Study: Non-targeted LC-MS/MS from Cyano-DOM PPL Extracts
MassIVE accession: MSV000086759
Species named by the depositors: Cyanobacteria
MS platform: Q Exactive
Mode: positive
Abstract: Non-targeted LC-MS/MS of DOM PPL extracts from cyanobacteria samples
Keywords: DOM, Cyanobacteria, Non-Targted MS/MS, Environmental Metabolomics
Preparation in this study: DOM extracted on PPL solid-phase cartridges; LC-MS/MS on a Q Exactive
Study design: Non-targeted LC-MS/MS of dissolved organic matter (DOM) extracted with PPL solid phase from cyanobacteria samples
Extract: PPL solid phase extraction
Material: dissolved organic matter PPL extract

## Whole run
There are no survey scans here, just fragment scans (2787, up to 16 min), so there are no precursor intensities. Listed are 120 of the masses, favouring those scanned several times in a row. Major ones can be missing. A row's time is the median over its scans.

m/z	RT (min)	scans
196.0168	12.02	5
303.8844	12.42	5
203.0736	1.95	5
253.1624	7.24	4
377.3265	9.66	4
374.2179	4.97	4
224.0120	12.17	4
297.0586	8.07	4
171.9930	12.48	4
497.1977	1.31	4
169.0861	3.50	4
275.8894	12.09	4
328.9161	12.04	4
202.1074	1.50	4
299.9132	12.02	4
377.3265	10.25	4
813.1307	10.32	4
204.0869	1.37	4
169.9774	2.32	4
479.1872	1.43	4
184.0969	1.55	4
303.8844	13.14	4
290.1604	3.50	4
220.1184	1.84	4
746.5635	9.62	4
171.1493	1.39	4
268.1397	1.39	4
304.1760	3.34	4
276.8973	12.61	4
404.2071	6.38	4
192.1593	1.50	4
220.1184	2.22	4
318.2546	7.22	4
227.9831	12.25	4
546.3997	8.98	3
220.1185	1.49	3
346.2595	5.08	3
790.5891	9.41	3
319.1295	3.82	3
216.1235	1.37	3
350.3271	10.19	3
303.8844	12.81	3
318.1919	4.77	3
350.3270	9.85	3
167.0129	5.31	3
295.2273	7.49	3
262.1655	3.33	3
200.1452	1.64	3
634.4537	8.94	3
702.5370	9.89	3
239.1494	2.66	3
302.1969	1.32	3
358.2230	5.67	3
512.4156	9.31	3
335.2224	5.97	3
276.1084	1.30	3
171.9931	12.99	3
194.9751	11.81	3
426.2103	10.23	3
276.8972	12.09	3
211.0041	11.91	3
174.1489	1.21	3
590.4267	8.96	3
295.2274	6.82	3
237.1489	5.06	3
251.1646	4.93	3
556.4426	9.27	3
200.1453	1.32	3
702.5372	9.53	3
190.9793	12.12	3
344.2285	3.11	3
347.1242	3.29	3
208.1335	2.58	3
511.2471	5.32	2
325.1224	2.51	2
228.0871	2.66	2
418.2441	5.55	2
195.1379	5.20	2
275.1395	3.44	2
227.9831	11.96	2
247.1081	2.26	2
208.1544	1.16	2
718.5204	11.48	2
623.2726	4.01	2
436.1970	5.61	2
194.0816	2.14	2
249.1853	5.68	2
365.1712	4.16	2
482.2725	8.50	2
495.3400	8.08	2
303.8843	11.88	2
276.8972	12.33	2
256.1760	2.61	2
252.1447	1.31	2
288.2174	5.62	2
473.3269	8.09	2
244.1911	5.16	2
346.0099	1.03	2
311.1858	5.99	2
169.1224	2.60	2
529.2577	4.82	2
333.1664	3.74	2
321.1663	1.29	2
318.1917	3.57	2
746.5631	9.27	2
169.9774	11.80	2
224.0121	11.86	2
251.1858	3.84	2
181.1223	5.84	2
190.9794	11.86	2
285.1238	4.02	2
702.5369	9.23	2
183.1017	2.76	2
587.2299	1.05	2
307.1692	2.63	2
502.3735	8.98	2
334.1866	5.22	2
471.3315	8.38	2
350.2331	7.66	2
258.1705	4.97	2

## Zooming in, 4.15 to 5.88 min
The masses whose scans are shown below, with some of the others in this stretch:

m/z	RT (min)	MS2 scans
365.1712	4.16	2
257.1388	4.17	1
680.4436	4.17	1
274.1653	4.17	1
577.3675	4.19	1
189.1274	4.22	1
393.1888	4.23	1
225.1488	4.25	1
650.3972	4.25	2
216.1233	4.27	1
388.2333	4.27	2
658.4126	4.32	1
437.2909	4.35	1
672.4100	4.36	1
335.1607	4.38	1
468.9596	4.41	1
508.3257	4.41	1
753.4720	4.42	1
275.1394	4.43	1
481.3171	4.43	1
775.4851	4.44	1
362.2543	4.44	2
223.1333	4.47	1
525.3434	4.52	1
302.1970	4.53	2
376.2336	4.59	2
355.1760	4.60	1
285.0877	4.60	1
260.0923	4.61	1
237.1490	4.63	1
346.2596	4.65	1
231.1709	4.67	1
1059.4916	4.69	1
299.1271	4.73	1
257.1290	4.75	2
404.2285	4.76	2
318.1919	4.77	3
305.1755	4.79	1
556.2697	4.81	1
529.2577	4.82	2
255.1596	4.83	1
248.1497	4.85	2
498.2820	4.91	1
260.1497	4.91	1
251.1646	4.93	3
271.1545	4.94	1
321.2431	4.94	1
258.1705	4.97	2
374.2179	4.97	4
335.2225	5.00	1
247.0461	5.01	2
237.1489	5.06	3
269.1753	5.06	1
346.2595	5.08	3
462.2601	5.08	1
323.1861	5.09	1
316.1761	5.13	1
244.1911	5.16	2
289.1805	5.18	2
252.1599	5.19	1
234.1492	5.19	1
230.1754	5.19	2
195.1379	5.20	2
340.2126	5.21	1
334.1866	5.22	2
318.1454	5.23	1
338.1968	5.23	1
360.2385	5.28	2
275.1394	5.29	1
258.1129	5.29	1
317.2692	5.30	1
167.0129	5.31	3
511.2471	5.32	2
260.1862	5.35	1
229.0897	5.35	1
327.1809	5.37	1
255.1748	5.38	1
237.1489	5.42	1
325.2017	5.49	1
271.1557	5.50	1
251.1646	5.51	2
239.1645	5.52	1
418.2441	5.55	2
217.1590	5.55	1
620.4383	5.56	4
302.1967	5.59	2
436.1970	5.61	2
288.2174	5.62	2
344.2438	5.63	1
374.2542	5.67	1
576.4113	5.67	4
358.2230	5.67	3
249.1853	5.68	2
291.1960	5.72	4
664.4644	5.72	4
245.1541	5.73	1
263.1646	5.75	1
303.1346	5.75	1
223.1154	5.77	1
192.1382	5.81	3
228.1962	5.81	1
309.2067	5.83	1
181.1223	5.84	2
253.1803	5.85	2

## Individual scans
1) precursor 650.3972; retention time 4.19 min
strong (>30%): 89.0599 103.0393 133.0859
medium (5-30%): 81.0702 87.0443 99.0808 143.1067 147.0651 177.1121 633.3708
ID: Likely formula C28H56O15 ([M+NH4]+, ion C28H60NO15+).
Peaks:
81.0702 = C6H9+
87.0443 = C4H7O2+
89.0599 = C4H9O2+
99.0808 = C6H11O+
103.0393 = C4H7O3+
133.0859 = C6H13O3+
143.1067 = C8H15O2+
147.0651 = C6H11O4+
177.1121 = C8H17O4+
633.3708 = C28H57O15+ (NH3 lost)

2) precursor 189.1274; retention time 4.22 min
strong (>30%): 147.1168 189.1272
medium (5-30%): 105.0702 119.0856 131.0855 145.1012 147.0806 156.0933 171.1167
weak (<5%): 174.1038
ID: The ion is C13H17O+.
Peaks:
105.0702 = C8H9+ (C5H8O lost)
119.0856 = C9H11+ (C4H6O lost)
131.0855 = C10H11+ (C3H6O lost)
145.1012 = C11H13+ (C2H4O lost)
147.0806 = C10H11O+ (C3H6 lost)
147.1168 = C11H15+ (C2H2O lost)
171.1167 = C13H15+ (H2O lost)
189.1272 = C13H17O+ precursor

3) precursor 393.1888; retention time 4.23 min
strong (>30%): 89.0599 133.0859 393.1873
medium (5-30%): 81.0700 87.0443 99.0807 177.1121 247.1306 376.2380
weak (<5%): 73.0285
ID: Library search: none. Tentative formulas, best first: C19H30NaO7+ 0.18. Mass differences fit C6H10O4 to 247.1306. Fragments with one fitting formula: 99.0807 C6H11O+, 89.0599 C4H9O2+, 87.0443 C4H7O2+, 81.0700 C6H9+. Often a marker: 89.0599 (polyethylene glycol unit); isomers are possible.

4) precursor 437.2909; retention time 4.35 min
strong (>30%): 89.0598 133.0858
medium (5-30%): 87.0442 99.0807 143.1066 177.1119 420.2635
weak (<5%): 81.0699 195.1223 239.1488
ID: Precursor ion composition C25H41O6+; no structure assigned.
Peaks:
81.0699 = C6H9+
87.0442 = C4H7O2+
99.0807 = C6H11O+
143.1066 = C8H15O2+
195.1223 = C8H19O5+
239.1488 = C10H23O6+ (C15H18 lost)

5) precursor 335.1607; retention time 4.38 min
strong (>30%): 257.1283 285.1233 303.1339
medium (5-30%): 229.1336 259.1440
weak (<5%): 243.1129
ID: Likely formula C17H22N2O5 ([M+H]+, ion C17H23N2O5+).
Peaks:
229.1336 = C14H17N2O+ (C3H6O4 lost)
257.1283 = C15H17N2O2+ (C2H6O3 lost)
259.1440 = C15H19N2O2+ (C2H4O3 lost)
285.1233 = C16H17N2O3+
303.1339 = C16H19N2O4+ (CH4O lost)

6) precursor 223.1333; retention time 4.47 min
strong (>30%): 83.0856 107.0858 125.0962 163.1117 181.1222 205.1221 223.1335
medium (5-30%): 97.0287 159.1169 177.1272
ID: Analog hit: 2-(6-hydroxy-6-methyloctyl)-2H-furan-5-one | CCC(C)(O)CCCCCC1C=CC(=O)O1 | [M+H-H2O]+ | delta +13.9793 | +O -H2. (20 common, 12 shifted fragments) Ion formula C13H19O3+. Treat the relationship as a lead only.
Peaks:
83.0856 = C6H11+ (C7H8O3 lost)
97.0287 = C5H5O2+ (C8H14O lost)
107.0858 = C8H11+ (C5H8O3 lost)
125.0962 = C8H13O+ (C5H6O2 lost)
163.1117 = C11H15O+ (C2H4O2 lost)
177.1272 = C12H17O+ (CH2O2 lost)
205.1221 = C13H17O2+ (H2O lost)
223.1335 = C13H19O3+ precursor

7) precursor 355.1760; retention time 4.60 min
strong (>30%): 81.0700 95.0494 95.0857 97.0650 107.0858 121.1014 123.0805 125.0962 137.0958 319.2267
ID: The ion is C18H27O7+. This ion alone may not settle the call.
Peaks:
81.0700 = C6H9+
95.0494 = C6H7O+
95.0857 = C7H11+
97.0650 = C6H9O+
107.0858 = C8H11+
121.1014 = C9H13+
123.0805 = C8H11O+
125.0962 = C8H13O+
137.0958 = C9H13O+

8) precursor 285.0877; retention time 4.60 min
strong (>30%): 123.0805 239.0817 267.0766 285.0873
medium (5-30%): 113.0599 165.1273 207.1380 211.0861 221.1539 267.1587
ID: Likely formula C15H12N2O4 ([M+H]+, ion C15H13N2O4+).
Peaks:
211.0861 = C13H11N2O+ (C2H2O3 lost)
239.0817 = C14H11N2O2+ (CH2O2 lost)
267.0766 = C15H11N2O3+ (H2O lost)
285.0873 = C15H13N2O4+ precursor

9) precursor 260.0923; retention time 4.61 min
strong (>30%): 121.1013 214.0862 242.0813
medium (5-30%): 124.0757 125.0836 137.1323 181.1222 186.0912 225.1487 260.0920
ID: Likely formula C14H13NO4 ([M+H]+, ion C14H14NO4+).
Peaks:
124.0757 = C7H10NO+ (C7H4O3 lost)
186.0912 = C12H12NO+ (C2H2O3 lost)
214.0862 = C13H12NO2+ (CH2O2 lost)
242.0813 = C14H12NO3+ (H2O lost)
260.0920 = C14H14NO4+ precursor

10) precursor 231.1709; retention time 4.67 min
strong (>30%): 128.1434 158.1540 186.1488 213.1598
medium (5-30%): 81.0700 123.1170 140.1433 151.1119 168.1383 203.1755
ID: Likely formula C11H22N2O3 ([M+H]+, ion C11H23N2O3+). Likely class: Carboxylic acids and derivatives.
Peaks:
81.0700 = C6H9+ (C5H14N2O3 lost)
123.1170 = C9H15+ (C2H8N2O3 lost)
128.1434 = C8H18N+ (C3H5NO3 lost)
140.1433 = C9H18N+ (C2H5NO3 lost)
151.1119 = C10H15O+
158.1540 = C9H20NO+ (C2H3NO2 lost)
168.1383 = C10H18NO+ (CH5NO2 lost)
186.1488 = C10H20NO2+ (CH3NO lost)
203.1755 = C10H23N2O2+ (CO lost)
213.1598 = C11H21N2O2+ (H2O lost)

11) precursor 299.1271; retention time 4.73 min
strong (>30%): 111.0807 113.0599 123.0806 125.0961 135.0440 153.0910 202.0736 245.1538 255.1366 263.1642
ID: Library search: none. No confident formula. Mass differences fit CO2 to 255.1366. Fragments with one fitting formula: 113.0599 C6H9O2+, 111.0807 C7H11O+.

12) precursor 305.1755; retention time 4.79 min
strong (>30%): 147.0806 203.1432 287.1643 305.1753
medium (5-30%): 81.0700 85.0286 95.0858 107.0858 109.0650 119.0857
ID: The ion is C18H25O4+.
Peaks:
81.0700 = C6H9+
85.0286 = C4H5O2+
95.0858 = C7H11+
107.0858 = C8H11+ (C10H14O4 lost)
109.0650 = C7H9O+ (C11H16O3 lost)
119.0857 = C9H11+ (C9H14O4 lost)
147.0806 = C10H11O+ (C8H14O3 lost)
203.1432 = C14H19O+ (C4H6O3 lost)
287.1643 = C18H23O3+ (H2O lost)
305.1753 = C18H25O4+ precursor

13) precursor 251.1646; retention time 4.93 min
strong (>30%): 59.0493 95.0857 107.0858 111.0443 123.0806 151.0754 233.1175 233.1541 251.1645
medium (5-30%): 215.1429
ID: Likely formula C15H22O3 ([M+H]+, ion C15H23O3+).
Peaks:
59.0493 = C3H7O+ (C12H16O2 lost)
95.0857 = C7H11+ (C8H12O3 lost)
107.0858 = C8H11+ (C7H12O3 lost)
111.0443 = C6H7O2+ (C9H16O lost)
123.0806 = C8H11O+ (C7H12O2 lost)
151.0754 = C9H11O2+ (C6H12O lost)
215.1429 = C15H19O+ (2 H2O lost)
233.1541 = C15H21O2+ (H2O lost)
251.1645 = C15H23O3+ precursor

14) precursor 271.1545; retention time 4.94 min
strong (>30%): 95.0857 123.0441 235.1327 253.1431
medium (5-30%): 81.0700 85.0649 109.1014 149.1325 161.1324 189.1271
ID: The ion is C14H23O5+.
Peaks:
81.0700 = C6H9+ (C8H14O5 lost)
85.0649 = C5H9O+ (C9H14O4 lost)
95.0857 = C7H11+ (C7H12O5 lost)
109.1014 = C8H13+ (C6H10O5 lost)
123.0441 = C7H7O2+ (C7H16O3 lost)
149.1325 = C11H17+ (C3H6O5 lost)
161.1324 = C12H17+ (C2H6O5 lost)
189.1271 = C13H17O+
235.1327 = C14H19O3+ (2 H2O lost)
253.1431 = C14H21O4+ (H2O lost)

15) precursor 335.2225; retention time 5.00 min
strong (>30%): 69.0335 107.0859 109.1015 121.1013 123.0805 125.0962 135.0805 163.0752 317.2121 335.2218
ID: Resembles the [M+H-H2O]+ spectrum of FA 18:3;O2 (m/z 293.2111); the precursor differs by +C2H2O. (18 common, 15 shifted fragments) Ion formula C20H31O4+. The formula is firmer than the structure.
Peaks:
69.0335 = C4H5O+
107.0859 = C8H11+
109.1015 = C8H13+
121.1013 = C9H13+
123.0805 = C8H11O+
125.0962 = C8H13O+
135.0805 = C9H11O+
163.0752 = C10H11O2+ (C10H20O2 lost)
317.2121 = C20H29O3+ (H2O lost)
335.2218 = C20H31O4+ precursor

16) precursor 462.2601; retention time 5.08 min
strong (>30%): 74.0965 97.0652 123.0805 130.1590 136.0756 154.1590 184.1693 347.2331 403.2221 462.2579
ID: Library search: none. Tentative formulas, best first: C24H36N3O6+ 0.23. Fragments with one fitting formula: 154.1590 C10H20N+, 130.1590 C8H20N+, 97.0652 C6H9O+, 74.0965 C4H12N+.

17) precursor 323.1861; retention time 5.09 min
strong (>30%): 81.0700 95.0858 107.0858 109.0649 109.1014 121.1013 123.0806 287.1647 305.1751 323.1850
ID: Best ion formula, uncertain: C18H27O5+.
Peaks:
81.0700 = C6H9+
95.0858 = C7H11+
107.0858 = C8H11+
109.0649 = C7H9O+
109.1014 = C8H13+
121.1013 = C9H13+
123.0806 = C8H11O+
287.1647 = C18H23O3+ (2 H2O lost)
305.1751 = C18H25O4+ (H2O lost)
323.1850 = C18H27O5+ precursor

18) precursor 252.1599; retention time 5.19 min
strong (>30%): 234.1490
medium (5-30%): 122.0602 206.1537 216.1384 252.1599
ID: Likely formula C14H21NO3 ([M+H]+, ion C14H22NO3+).
Peaks:
122.0602 = C7H8NO+ (C7H14O2 lost)
206.1537 = C13H20NO+ (CH2O2 lost)
216.1384 = C14H18NO+ (2 H2O lost)
234.1490 = C14H20NO2+ (H2O lost)
252.1599 = C14H22NO3+ precursor

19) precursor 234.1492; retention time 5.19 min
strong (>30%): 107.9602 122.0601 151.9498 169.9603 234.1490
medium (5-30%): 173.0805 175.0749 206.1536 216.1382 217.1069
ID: Best ion formula, uncertain: C14H20NO2+.

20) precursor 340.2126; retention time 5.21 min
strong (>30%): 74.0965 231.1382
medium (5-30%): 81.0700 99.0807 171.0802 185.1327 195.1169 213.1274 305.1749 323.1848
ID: The ion is C18H30NO5+.
Peaks:
81.0700 = C6H9+
99.0807 = C6H11O+
171.0802 = C12H11O+
185.1327 = C14H17+
195.1169 = C15H15+
213.1274 = C15H17O+
231.1382 = C15H19O2+
305.1749 = C18H25O4+ (H2O + NH3 lost)
323.1848 = C18H27O5+ (NH3 lost)

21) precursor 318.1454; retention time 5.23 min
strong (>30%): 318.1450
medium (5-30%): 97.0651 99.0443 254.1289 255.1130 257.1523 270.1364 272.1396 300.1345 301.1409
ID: Likely formula C16H19N3O4 ([M+H]+, ion C16H20N3O4+).
Peaks:
97.0651 = C6H9O+
99.0443 = C5H7O2+
254.1289 = C15H16N3O+ (CH2O2 + H2O lost)
255.1130 = C15H15N2O2+ (CH5NO2 lost)
257.1523 = C15H19N3O+•
272.1396 = C15H18N3O2+ (CH2O2 lost)
300.1345 = C16H18N3O3+ (H2O lost)
301.1409 = C16H19N3O3+•
318.1450 = C16H20N3O4+ precursor

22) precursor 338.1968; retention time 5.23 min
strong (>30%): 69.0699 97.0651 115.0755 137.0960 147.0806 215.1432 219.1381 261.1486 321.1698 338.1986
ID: Likely formula C18H24O5 ([M+NH4]+, ion C18H28NO5+).
Peaks:
69.0699 = C5H9+
97.0651 = C6H9O+
115.0755 = C6H11O2+
137.0960 = C9H13O+
147.0806 = C10H11O+ (C8H17NO4 lost)
215.1432 = C15H19O+ (C3H9NO4 lost)
219.1381 = C14H19O2+ (C4H9NO3 lost)
261.1486 = C16H21O3+ (C2H7NO2 lost)
321.1698 = C18H25O5+ (NH3 lost)
338.1986 = C18H28NO5+ precursor

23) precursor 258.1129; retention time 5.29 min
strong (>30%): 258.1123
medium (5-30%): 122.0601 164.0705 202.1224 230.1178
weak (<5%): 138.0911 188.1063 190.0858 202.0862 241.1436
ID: The ion is C15H16NO3+.
Peaks:
122.0601 = C7H8NO+ (C8H8O2 lost)
138.0911 = C8H12NO+ (C7H4O2 lost)
164.0705 = C9H10NO2+ (C6H6O lost)
188.1063 = C12H14NO+ (C3H2O2 lost)
190.0858 = C11H12NO2+ (C4H4O lost)
202.0862 = C12H12NO2+ (C3H4O lost)
202.1224 = C13H16NO+ (C2O2 lost)
230.1178 = C14H16NO2+ (CO lost)
258.1123 = C15H16NO3+ precursor

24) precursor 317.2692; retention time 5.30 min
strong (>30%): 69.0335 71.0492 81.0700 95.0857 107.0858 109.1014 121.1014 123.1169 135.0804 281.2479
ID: Likely formula C18H36O4 ([M+H]+, ion C18H37O4+).
Peaks:
69.0335 = C4H5O+
71.0492 = C4H7O+
81.0700 = C6H9+
95.0857 = C7H11+
107.0858 = C8H11+
109.1014 = C8H13+
121.1014 = C9H13+
123.1169 = C9H15+
135.0804 = C9H11O+
281.2479 = C18H33O2+ (2 H2O lost)

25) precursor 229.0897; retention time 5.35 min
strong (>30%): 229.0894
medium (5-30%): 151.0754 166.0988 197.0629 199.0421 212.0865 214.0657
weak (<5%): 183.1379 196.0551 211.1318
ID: Likely formula C11H16O3S ([M+H]+, ion C11H17O3S+). Likely class: Benzene and substituted derivatives.
Peaks:
151.0754 = C9H11O2+ (C2H6OS lost)
166.0988 = C10H14O2+•
197.0629 = C10H13O2S+ (CH4O lost)
199.0421 = C9H11O3S+ (C2H6 lost)
212.0865 = C11H16O2S+•
214.0657 = C10H14O3S+•
229.0894 = C11H17O3S+ precursor

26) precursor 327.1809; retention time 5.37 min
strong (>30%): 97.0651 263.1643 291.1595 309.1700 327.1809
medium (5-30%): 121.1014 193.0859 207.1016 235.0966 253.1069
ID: The ion is C17H27O6+.
Peaks:
97.0651 = C6H9O+
121.1014 = C9H13+
193.0859 = C11H13O3+ (C6H14O3 lost)
207.1016 = C12H15O3+ (C5H12O3 lost)
253.1069 = C13H17O5+ (C4H10O lost)
263.1643 = C16H23O3+ (CH2O2 + H2O lost)
291.1595 = C17H23O4+ (2 H2O lost)
309.1700 = C17H25O5+ (H2O lost)
327.1809 = C17H27O6+ precursor

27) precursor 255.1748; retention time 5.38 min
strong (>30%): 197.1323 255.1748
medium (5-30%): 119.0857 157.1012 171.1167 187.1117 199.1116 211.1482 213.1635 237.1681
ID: The ion is C18H23O+.
Peaks:
119.0857 = C9H11+ (C9H12O lost)
157.1012 = C12H13+ (C6H10O lost)
171.1167 = C13H15+ (C5H8O lost)
187.1117 = C13H15O+ (C5H8 lost)
197.1323 = C15H17+ (C3H6O lost)
199.1116 = C14H15O+ (C4H8 lost)
211.1482 = C16H19+ (C2H4O lost)
213.1635 = C16H21+ (C2H2O lost)
255.1748 = C18H23O+ precursor

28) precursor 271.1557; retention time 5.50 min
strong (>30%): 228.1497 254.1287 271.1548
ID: The ion is C15H19N4O+. May be an in-source fragment.
Peaks:
228.1497 = C14H18N3+ (HNCO lost)
254.1287 = C15H16N3O+ (NH3 lost)
271.1548 = C15H19N4O+ precursor

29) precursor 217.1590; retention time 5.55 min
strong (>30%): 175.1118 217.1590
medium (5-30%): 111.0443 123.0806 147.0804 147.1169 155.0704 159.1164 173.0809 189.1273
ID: The ion is C15H21O+.
Peaks:
123.0806 = C8H11O+ (C7H10 lost)
147.0804 = C10H11O+ (C5H10 lost)
147.1169 = C11H15+ (C4H6O lost)
159.1164 = C12H15+ (C3H6O lost)
175.1118 = C12H15O+ (C3H6 lost)
189.1273 = C13H17O+ (C2H4 lost)
217.1590 = C15H21O+ precursor

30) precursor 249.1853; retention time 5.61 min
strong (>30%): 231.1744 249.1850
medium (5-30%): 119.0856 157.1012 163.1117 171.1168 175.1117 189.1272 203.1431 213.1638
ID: The ion is C16H25O2+.
Peaks:
119.0856 = C9H11+ (C7H14O2 lost)
163.1117 = C11H15O+ (C5H10O lost)
171.1168 = C13H15+
175.1117 = C12H15O+ (C4H10O lost)
189.1272 = C13H17O+ (C3H8O lost)
203.1431 = C14H19O+ (C2H6O lost)
213.1638 = C16H21+ (2 H2O lost)
231.1744 = C16H23O+ (H2O lost)
249.1850 = C16H25O2+ precursor

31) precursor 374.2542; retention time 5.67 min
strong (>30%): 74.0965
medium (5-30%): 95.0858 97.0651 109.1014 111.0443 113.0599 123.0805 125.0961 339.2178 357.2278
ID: Best ion formula, uncertain: C19H36NO6+.
Peaks:
95.0858 = C7H11+
97.0651 = C6H9O+
109.1014 = C8H13+
111.0443 = C6H7O2+
113.0599 = C6H9O2+
123.0805 = C8H11O+
125.0961 = C8H13O+
339.2178 = C19H31O5+ (H2O + NH3 lost)
357.2278 = C19H33O6+ (NH3 lost)

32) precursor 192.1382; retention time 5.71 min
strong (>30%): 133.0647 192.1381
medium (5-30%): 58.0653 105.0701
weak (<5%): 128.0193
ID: The ion is C12H18NO+.
Peaks:
58.0653 = C3H8N+ (C9H10O lost)
105.0701 = C8H9+ (C4H9NO lost)
133.0647 = C9H9O+ (C3H9N lost)
192.1381 = C12H18NO+ precursor

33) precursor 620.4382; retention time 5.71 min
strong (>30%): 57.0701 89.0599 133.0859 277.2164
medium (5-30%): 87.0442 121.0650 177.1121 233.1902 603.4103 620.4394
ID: The ion is C32H62NO10+.
Peaks:
57.0701 = C4H9+
87.0442 = C4H7O2+
89.0599 = C4H9O2+
121.0650 = C8H9O+
133.0859 = C6H13O3+
177.1121 = C8H17O4+
233.1902 = C16H25O+
277.2164 = C18H29O2+
603.4103 = C32H59O10+ (NH3 lost)
620.4394 = C32H62NO10+ precursor

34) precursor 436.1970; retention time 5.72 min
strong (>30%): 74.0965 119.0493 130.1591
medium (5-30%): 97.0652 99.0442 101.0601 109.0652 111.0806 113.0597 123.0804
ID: The ion is C22H30NO8+.
Peaks:
97.0652 = C6H9O+
99.0442 = C5H7O2+
101.0601 = C5H9O2+
109.0652 = C7H9O+
111.0806 = C7H11O+
113.0597 = C6H9O2+
119.0493 = C8H7O+
123.0804 = C8H11O+

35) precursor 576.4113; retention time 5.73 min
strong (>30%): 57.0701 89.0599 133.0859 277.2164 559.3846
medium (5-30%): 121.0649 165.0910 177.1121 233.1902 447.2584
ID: The ion is C30H58NO9+.
Peaks:
57.0701 = C4H9+
89.0599 = C4H9O2+
121.0649 = C8H9O+
133.0859 = C6H13O3+
165.0910 = C10H13O2+
177.1121 = C8H17O4+
233.1902 = C16H25O+
277.2164 = C18H29O2+
447.2584 = C22H39O9+ (C8H19N lost)
559.3846 = C30H55O9+ (NH3 lost)

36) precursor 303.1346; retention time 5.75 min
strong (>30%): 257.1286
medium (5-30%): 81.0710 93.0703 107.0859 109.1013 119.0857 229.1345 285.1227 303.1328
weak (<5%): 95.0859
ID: Best ion formula, uncertain: C16H19N2O4+. The call may need more than this one scan.
Peaks:
93.0703 = C7H9+
95.0859 = C7H11+
107.0859 = C8H11+ (C8H8N2O4 lost)
109.1013 = C8H13+ (C8H6N2O4 lost)
119.0857 = C9H11+ (C7H8N2O4 lost)
229.1345 = C14H17N2O+ (C2H2O3 lost)
257.1286 = C15H17N2O2+ (CH2O2 lost)
285.1227 = C16H17N2O3+ (H2O lost)
303.1328 = C16H19N2O4+ precursor

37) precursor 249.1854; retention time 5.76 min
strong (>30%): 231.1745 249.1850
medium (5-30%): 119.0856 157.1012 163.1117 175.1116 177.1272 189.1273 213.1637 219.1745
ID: Likely formula C16H24O2 ([M+H]+, ion C16H25O2+).
Ranked candidates for C16H24O2 [M+H]+:
CC1=C2CC3CC(CO)C(C)C2(CC1=O)C3(C)C: 0.15
C=C1C(=O)C=C2C(C)(C)CCCC2(C)C1CCO: 0.06
cyclofarnesine U, CC(=CCO)C1C=C2C(=CCC(O)C2(C)C)CC1: 0.03
something else: 0.76
Peaks:
119.0856 = C9H11+ (C7H14O2 lost)
163.1117 = C11H15O+ (C5H10O lost)
175.1116 = C12H15O+ (C4H10O lost)
177.1272 = C12H17O+ (C4H8O lost)
189.1273 = C13H17O+ (C3H8O lost)
213.1637 = C16H21+ (2 H2O lost)
219.1745 = C15H23O+ (CH2O lost)
231.1745 = C16H23O+ (H2O lost)
249.1850 = C16H25O2+ precursor

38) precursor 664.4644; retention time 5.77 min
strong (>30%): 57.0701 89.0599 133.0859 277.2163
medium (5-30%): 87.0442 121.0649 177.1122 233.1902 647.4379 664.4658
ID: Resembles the [M+NH4]+ spectrum of Nonoxynol-9 (CCCCCCCCCc1ccc(OCCOCCOCCOCCOCCOCCOCCOCCOCCO)cc1, m/z 634.4525); the precursor differs by +CH2O. (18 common, 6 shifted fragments) Formula C34H62O11, [M+NH4]+. Treat the relationship as a lead only.
Peaks:
57.0701 = C4H9+
87.0442 = C4H7O2+
89.0599 = C4H9O2+
121.0649 = C8H9O+
133.0859 = C6H13O3+
177.1122 = C8H17O4+
277.2163 = C18H29O2+
647.4379 = C34H63O11+ (NH3 lost)
664.4658 = C34H66NO11+ precursor

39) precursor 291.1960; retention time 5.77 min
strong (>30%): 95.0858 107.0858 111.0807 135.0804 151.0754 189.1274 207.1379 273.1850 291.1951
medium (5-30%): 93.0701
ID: The ion is C18H27O3+.
Peaks:
93.0701 = C7H9+ (C11H18O3 lost)
95.0858 = C7H11+ (C11H16O3 lost)
107.0858 = C8H11+ (C10H16O3 lost)
111.0807 = C7H11O+ (C11H16O2 lost)
135.0804 = C9H11O+ (C9H16O2 lost)
151.0754 = C9H11O2+ (C9H16O lost)
189.1274 = C13H17O+ (C5H10O2 lost)
207.1379 = C13H19O2+ (C5H8O lost)
273.1850 = C18H25O2+ (H2O lost)
291.1951 = C18H27O3+ precursor

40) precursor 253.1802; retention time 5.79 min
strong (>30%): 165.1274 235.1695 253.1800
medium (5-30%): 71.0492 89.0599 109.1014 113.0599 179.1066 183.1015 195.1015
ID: Likely formula C15H24O3 ([M+H]+, ion C15H25O3+).
Peaks:
71.0492 = C4H7O+ (C11H18O2 lost)
109.1014 = C8H13+ (C7H12O3 lost)
113.0599 = C6H9O2+ (C9H16O lost)
165.1274 = C11H17O+ (C4H8O2 lost)
179.1066 = C11H15O2+ (C4H10O lost)
183.1015 = C10H15O3+ (C5H10 lost)
195.1015 = C11H15O3+ (C4H10 lost)
235.1695 = C15H23O2+ (H2O lost)
253.1800 = C15H25O3+ precursor

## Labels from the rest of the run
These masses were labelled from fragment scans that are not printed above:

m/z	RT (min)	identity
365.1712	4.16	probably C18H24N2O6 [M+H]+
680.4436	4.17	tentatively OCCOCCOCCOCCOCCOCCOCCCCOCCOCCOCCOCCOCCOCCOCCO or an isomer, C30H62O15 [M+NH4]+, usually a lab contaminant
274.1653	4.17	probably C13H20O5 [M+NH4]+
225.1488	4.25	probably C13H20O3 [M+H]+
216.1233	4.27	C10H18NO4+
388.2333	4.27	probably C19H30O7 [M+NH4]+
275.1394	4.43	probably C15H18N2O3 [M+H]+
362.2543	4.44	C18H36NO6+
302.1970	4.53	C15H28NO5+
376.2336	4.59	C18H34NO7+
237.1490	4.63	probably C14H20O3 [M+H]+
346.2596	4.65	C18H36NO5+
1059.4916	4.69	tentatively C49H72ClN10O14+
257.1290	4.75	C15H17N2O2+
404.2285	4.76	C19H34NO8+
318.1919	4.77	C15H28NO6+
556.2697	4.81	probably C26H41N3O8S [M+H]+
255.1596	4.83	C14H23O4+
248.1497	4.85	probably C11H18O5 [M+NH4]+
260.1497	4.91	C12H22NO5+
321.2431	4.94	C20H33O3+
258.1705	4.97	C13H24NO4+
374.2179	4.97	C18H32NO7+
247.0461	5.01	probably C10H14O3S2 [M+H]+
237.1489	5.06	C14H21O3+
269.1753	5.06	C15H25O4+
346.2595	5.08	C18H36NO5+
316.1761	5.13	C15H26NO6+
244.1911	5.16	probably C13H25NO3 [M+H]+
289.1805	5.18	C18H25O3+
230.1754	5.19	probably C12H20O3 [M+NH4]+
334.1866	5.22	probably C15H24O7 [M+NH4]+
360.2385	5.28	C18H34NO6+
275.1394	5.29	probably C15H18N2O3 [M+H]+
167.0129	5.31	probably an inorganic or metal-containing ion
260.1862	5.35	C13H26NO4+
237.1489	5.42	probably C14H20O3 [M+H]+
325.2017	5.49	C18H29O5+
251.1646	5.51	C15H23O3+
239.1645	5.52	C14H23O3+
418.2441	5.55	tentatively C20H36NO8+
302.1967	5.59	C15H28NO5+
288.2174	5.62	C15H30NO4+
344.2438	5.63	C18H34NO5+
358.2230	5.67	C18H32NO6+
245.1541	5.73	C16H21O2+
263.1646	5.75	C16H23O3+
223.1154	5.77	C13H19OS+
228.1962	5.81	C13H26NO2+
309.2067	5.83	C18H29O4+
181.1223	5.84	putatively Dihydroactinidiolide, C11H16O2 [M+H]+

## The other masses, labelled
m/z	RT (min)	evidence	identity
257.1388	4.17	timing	probably [M+H]+ of the molecule that gives 274.1653 (C13H20O5)
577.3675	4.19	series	probably an ethoxylated polymer, one of a series 44.026 Da apart in neutral mass
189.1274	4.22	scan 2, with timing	probably [M+H-2H2O]+ of the molecule that gives 225.1488 (C13H20O3)
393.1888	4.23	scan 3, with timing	probably [M+Na]+ of the molecule that gives 388.2333 (C19H30O7)
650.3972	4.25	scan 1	probably C28H56O15 [M+NH4]+
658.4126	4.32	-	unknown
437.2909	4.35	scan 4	C25H41O6+, in a PEG-type series, so probably a contaminant
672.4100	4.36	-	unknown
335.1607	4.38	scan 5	probably C17H22N2O5 [M+H]+
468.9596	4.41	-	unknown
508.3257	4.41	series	probably an ethoxylated polymer, one of a series 44.026 Da apart in neutral mass
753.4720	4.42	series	probably an ethoxylated polymer, one of a series 44.026 Da apart in neutral mass
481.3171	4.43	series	probably an ethoxylated polymer, one of a series 44.026 Da apart in neutral mass
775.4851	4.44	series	probably an ethoxylated polymer, one of a series 44.026 Da apart in neutral mass
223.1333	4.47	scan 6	C13H19O3+
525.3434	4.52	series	probably an ethoxylated polymer, one of a series 44.026 Da apart in neutral mass
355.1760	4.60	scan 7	probably C18H27O7+
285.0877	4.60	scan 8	probably C15H12N2O4 [M+H]+
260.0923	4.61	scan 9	probably C14H13NO4 [M+H]+
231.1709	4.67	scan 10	probably C11H22N2O3 [M+H]+
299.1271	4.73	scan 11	unknown
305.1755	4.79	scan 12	C18H25O4+
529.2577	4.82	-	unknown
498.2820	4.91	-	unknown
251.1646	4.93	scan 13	probably C15H22O3 [M+H]+
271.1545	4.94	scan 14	C14H23O5+
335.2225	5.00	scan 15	C20H31O4+
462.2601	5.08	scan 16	unknown
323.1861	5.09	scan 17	tentatively C18H27O5+
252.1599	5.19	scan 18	probably C14H21NO3 [M+H]+
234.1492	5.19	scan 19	tentatively C14H20NO2+
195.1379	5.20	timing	probably [M+H-H2O]+ of the molecule that gives 230.1754 (C12H20O3)
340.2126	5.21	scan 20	C18H30NO5+
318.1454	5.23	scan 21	probably C16H19N3O4 [M+H]+
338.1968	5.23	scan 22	probably C18H24O5 [M+NH4]+
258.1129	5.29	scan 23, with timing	probably [M+H-NH3]+ of the molecule that gives 275.1394 (C15H18N2O3)
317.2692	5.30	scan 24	probably C18H36O4 [M+H]+
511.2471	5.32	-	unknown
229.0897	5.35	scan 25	probably C11H16O3S [M+H]+
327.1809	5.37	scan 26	C17H27O6+
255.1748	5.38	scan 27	C18H23O+
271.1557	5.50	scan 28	C15H19N4O+
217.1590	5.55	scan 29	C15H21O+
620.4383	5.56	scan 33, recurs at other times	C32H62NO10+ (perhaps background, or a peak's tail)
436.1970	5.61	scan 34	C22H30NO8+
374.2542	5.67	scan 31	tentatively C19H36NO6+
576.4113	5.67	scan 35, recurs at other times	C30H58NO9+ (perhaps background, or a peak's tail)
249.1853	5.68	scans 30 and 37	probably C16H24O2 [M+H]+
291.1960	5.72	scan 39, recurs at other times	C18H27O3+ (perhaps background, or a peak's tail)
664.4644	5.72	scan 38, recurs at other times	probably C34H62O11 [M+NH4]+ (perhaps background, or a peak's tail)
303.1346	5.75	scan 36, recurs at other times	tentatively C16H19N2O4+ (perhaps background, or a peak's tail)
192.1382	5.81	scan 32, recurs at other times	C12H18NO+ (perhaps background, or a peak's tail)
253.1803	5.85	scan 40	probably C15H24O3 [M+H]+

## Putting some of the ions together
- At 4.17 min, 2 masses probably come from one molecule, C13H20O5: 274.1653 [M+NH4]+ and 257.1388 [M+H]+.
- At 4.25 min, 2 masses probably come from one molecule, C13H20O3: 225.1488 [M+H]+ and 189.1274 [M+H-2H2O]+.
- At 4.27 min, 2 masses probably come from one molecule, C19H30O7: 388.2333 [M+NH4]+ and 393.1888 [M+Na]+.
- At 5.19 min, 2 masses probably come from one molecule, C12H20O3: 230.1754 [M+NH4]+ and 195.1379 [M+H-H2O]+.
- At 5.29 min, 2 masses probably come from one molecule, C15H18N2O3: 275.1394 [M+H]+ and 258.1129 [M+H-NH3]+.